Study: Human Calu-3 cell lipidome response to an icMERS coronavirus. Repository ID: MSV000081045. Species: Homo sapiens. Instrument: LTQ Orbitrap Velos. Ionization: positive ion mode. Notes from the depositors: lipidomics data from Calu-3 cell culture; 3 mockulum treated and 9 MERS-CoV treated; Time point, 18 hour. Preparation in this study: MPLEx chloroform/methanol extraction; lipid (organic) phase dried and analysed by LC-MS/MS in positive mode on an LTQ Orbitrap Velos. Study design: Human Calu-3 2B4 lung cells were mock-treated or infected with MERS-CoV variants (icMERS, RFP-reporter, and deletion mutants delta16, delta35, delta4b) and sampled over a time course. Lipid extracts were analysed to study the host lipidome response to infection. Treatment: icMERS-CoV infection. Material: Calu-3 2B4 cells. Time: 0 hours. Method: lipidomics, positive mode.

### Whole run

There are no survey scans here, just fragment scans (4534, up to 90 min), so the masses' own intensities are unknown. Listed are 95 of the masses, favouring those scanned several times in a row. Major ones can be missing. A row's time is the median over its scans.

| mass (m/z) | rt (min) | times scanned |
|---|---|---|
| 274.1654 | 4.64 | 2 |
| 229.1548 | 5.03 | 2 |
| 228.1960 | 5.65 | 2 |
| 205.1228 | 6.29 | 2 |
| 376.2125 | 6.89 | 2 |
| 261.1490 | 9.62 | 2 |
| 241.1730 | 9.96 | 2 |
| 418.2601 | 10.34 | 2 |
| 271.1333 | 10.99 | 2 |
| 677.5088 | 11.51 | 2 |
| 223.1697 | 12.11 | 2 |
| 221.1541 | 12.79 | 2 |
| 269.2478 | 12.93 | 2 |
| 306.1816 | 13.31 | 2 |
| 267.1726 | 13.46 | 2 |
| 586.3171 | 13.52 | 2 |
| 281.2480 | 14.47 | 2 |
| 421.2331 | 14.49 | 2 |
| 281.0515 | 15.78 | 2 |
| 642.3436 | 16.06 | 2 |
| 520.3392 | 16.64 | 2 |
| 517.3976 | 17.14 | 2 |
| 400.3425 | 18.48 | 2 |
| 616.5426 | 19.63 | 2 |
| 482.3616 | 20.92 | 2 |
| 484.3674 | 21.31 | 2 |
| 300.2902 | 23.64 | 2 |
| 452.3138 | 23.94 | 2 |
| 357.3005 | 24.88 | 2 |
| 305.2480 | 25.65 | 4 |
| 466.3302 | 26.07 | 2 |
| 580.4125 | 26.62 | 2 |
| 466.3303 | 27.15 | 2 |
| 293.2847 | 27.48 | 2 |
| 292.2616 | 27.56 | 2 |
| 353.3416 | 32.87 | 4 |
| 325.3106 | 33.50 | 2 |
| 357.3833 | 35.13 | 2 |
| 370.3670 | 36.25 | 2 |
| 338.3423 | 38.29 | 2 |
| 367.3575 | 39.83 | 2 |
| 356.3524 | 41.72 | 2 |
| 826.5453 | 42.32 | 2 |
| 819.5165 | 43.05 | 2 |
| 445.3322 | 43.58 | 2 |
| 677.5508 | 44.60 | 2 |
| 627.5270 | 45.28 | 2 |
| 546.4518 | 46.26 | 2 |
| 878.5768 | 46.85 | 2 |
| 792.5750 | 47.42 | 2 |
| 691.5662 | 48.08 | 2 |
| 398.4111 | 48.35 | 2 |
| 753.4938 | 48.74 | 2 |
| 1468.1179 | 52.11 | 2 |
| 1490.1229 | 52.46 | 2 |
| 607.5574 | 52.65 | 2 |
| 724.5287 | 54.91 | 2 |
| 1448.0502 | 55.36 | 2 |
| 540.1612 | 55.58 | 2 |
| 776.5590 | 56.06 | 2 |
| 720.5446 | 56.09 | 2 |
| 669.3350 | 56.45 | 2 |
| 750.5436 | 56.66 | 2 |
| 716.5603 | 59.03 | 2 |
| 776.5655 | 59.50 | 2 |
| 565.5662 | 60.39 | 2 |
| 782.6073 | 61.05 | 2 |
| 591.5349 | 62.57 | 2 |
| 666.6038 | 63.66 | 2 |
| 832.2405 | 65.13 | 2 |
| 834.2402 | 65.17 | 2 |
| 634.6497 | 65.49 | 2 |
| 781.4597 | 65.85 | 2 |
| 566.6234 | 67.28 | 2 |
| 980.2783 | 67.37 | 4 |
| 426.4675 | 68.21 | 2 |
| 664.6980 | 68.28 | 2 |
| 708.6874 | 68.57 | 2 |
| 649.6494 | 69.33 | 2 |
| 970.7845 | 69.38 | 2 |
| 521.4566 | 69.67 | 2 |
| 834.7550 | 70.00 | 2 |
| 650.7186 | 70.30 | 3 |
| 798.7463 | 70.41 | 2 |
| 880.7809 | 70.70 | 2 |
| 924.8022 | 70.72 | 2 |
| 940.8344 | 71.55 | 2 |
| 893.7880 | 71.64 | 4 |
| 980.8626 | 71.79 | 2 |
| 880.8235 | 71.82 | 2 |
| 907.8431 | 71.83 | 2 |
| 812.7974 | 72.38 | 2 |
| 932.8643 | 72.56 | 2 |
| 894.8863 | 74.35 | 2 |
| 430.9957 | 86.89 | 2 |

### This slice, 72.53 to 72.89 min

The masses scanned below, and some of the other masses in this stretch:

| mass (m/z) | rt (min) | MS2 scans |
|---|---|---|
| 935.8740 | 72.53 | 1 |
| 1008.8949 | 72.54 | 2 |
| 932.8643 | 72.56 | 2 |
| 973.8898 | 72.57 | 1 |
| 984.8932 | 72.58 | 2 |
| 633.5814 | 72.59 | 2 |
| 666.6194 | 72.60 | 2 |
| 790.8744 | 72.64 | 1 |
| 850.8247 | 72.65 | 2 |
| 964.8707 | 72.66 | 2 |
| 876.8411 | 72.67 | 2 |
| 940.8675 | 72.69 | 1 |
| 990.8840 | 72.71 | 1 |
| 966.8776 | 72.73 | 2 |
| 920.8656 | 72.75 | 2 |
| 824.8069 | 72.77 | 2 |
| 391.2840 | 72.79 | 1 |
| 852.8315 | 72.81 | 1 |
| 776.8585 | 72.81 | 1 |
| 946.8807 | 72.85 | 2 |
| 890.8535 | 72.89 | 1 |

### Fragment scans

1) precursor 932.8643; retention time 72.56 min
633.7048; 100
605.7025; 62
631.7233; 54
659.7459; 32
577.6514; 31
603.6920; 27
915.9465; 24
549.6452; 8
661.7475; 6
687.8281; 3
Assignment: Ion formula probably C59H114NO6+.

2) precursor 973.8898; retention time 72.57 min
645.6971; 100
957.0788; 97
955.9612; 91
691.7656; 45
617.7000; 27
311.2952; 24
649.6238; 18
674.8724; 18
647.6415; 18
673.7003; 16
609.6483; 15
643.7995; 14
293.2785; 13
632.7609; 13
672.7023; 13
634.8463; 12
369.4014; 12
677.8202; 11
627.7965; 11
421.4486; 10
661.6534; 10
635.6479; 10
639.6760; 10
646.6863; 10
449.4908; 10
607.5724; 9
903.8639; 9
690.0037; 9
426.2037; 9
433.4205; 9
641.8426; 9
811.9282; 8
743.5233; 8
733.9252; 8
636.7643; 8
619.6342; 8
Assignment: Ion formula probably C61H117N2O6+. Another ion of the same compound would help confirm this.

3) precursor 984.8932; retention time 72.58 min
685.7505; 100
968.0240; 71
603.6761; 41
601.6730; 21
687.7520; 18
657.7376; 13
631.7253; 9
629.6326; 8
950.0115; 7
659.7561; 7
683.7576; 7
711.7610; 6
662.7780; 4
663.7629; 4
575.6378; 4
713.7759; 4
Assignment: Ion formula probably C63H118NO6+. A better scan would help confirm this.

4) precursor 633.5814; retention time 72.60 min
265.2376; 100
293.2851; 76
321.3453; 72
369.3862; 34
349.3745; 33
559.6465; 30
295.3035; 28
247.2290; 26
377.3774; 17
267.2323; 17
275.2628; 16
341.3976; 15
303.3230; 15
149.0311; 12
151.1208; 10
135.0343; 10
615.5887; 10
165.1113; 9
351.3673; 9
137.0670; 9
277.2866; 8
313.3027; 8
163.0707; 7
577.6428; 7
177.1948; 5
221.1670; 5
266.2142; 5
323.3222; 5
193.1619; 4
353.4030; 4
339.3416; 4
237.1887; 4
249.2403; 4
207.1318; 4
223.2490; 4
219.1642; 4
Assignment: Ion formula probably C41H77O4+. A better scan would help confirm this.

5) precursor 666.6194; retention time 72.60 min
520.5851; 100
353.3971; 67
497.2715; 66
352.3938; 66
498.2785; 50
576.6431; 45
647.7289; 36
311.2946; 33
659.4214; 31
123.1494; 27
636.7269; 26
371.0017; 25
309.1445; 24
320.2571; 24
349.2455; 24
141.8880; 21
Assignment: The ion is C45H80NO2+. A better scan would help confirm this.

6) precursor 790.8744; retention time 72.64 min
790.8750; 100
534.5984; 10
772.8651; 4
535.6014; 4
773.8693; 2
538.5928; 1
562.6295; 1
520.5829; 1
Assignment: [M+H]+ of C54H111NO; a weak lead is N,N-dioctadecyloctadecan-1-amine oxide, CCCCCCCCCCCCCCCCCC[N+]([O-])(CCCCCCCCCCCCCCCCCC)CCCCCCCCCCCCCCCCCC or something close to it. Estimated probability 0.60.
Annotated peaks: 520.5829 = C36H74N+; 534.5984 = C37H76N+; 538.5928 = C36H76NO+; 562.6295 = C39H80N+; 772.8651 = C54H110N+ (H2O lost); 790.8750 = C54H112NO+ precursor

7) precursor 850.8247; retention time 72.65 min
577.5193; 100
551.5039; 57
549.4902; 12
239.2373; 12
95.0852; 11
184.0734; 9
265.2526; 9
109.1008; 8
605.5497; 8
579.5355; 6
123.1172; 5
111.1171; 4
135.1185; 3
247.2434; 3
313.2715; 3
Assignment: Ion formula probably C54H108NO5+. A better scan would help confirm this. Much of the strong signal is not assigned to this ion.

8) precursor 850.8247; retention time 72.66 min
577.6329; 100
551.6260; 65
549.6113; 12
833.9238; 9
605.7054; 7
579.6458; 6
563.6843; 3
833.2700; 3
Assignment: Ion formula probably C54H108NO5+. A better scan would help confirm this.

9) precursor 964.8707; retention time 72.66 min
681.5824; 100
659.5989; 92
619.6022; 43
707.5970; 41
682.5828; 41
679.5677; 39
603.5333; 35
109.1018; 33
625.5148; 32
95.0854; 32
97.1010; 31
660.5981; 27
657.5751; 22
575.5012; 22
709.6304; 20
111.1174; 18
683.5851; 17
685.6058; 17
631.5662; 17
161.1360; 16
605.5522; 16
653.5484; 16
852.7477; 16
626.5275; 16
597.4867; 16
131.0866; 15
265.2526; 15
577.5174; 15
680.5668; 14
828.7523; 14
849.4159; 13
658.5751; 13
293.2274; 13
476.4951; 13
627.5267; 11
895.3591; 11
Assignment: Ion formula probably C63H114NO5+. A better scan would help confirm this. Estimated probability 0.73.
Annotated peaks: 95.0854 = C7H11+; 97.1010 = C7H13+; 109.1018 = C8H13+; 111.1174 = C8H15+; 131.0866 = C10H11+; 265.2526 = C18H33O+; 293.2274 = C22H29+; 597.4867 = C39H65O4+; 603.5333 = C39H71O4+; 605.5522 = C39H73O4+; 619.6022 = C41H79O3+; 626.5275 = C41H70O4+•; 631.5662 = C41H75O4+; 659.5989 = C43H79O4+; 679.5677 = C45H75O4+; 681.5824 = C45H77O4+; 707.5970 = C47H79O4+; 852.7477 = C55H98NO5+

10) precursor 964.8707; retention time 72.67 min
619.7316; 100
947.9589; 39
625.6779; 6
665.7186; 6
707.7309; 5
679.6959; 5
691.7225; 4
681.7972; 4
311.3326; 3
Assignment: Ion formula probably C63H114NO5+. A better scan would help confirm this.

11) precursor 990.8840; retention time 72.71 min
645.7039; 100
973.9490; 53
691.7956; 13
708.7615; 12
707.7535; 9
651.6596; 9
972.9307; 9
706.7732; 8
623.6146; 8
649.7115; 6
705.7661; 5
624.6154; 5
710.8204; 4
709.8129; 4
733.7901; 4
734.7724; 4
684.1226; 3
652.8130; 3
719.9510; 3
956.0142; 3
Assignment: Ion formula probably C65H116NO5+. A better scan would help confirm this.

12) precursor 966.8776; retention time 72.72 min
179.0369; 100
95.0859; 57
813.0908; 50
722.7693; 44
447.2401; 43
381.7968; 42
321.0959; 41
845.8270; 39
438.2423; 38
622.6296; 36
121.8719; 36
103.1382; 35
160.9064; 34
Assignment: Ion formula probably C63H114NO5+. What was isolated is the M+2 isotope of that ion.

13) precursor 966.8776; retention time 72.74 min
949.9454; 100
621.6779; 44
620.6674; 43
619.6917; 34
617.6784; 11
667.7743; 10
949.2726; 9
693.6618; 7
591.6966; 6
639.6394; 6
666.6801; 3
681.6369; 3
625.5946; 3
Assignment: Ion formula probably C63H114NO5+. What was isolated is the M+2 isotope of that ion.

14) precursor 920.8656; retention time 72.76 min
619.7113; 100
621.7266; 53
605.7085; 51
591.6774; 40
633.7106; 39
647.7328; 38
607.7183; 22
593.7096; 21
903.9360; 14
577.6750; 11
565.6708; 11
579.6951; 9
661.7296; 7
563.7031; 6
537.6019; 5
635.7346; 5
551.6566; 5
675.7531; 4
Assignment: Ion formula probably C58H114NO6+. A better scan would help confirm this.

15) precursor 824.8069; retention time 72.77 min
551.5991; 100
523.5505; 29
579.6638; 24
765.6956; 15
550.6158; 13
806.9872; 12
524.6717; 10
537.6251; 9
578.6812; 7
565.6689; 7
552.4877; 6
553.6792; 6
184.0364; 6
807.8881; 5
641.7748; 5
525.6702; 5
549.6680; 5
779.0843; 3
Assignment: Ion formula probably C52H106NO5+. A better scan would help confirm this. Estimated probability 0.73.

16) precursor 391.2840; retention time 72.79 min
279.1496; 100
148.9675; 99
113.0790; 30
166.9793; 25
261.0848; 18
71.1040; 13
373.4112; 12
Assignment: Ion formula probably C24H39O4+. A better scan would help confirm this. Much of the strong signal is not assigned to this ion.

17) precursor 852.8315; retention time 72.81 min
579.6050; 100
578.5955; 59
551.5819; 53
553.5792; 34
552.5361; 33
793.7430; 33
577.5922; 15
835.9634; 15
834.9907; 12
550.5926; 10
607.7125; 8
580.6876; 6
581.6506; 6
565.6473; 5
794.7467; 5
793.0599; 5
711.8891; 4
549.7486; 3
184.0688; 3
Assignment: Ion formula probably C54H108NO5+. What was isolated is the M+2 isotope of that ion.

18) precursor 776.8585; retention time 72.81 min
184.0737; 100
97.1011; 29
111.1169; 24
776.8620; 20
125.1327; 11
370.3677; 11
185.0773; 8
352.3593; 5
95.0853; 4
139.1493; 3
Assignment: Fragments with one fitting formula: 125.1327 C9H17+, 111.1169 C8H15+, 97.1011 C7H13+. No formula scored well. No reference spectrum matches.

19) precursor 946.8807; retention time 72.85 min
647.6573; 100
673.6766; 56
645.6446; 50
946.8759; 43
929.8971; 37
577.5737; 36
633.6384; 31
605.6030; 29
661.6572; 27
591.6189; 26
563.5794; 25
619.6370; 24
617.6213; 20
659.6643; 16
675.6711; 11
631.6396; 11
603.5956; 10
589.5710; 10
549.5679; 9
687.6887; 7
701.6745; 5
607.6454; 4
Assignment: Ion formula probably C60H116NO6+.

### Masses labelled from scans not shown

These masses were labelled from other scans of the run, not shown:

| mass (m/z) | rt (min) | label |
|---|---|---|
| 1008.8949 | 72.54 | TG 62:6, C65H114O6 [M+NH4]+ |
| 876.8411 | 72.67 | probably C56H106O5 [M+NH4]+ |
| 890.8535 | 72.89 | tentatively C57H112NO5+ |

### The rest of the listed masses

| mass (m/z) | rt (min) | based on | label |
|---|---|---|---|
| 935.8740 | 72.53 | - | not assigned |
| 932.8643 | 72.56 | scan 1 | tentatively C59H114NO6+ |
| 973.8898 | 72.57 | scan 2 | tentatively C61H117N2O6+ |
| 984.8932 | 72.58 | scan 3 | tentatively C63H118NO6+ |
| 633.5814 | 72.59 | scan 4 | tentatively C41H77O4+ |
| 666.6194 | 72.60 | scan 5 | probably C45H80NO2+ |
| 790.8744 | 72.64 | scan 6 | tentatively N,N-dioctadecyloctadecan-1-amine oxide or an isomer, C54H111NO [M+H]+, usually a lab contaminant |
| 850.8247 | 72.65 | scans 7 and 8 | tentatively C54H108NO5+ (the spectrum may be mixed) |
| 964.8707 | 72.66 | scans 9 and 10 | tentatively C63H114NO5+ |
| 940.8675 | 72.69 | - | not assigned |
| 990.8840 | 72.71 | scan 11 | tentatively C65H116NO5+ |
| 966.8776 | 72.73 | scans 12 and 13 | perhaps an isotope peak of C63H114NO5+ |
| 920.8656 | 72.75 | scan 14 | tentatively C58H114NO6+ |
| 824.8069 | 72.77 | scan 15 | tentatively C52H106NO5+ |
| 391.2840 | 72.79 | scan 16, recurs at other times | tentatively C24H39O4+ (the spectrum may be mixed) (perhaps background, or a peak's tail) |
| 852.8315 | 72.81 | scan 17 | perhaps an isotope peak of C54H108NO5+ |
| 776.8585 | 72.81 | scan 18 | not assigned |
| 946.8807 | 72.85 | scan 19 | tentatively C60H116NO6+ |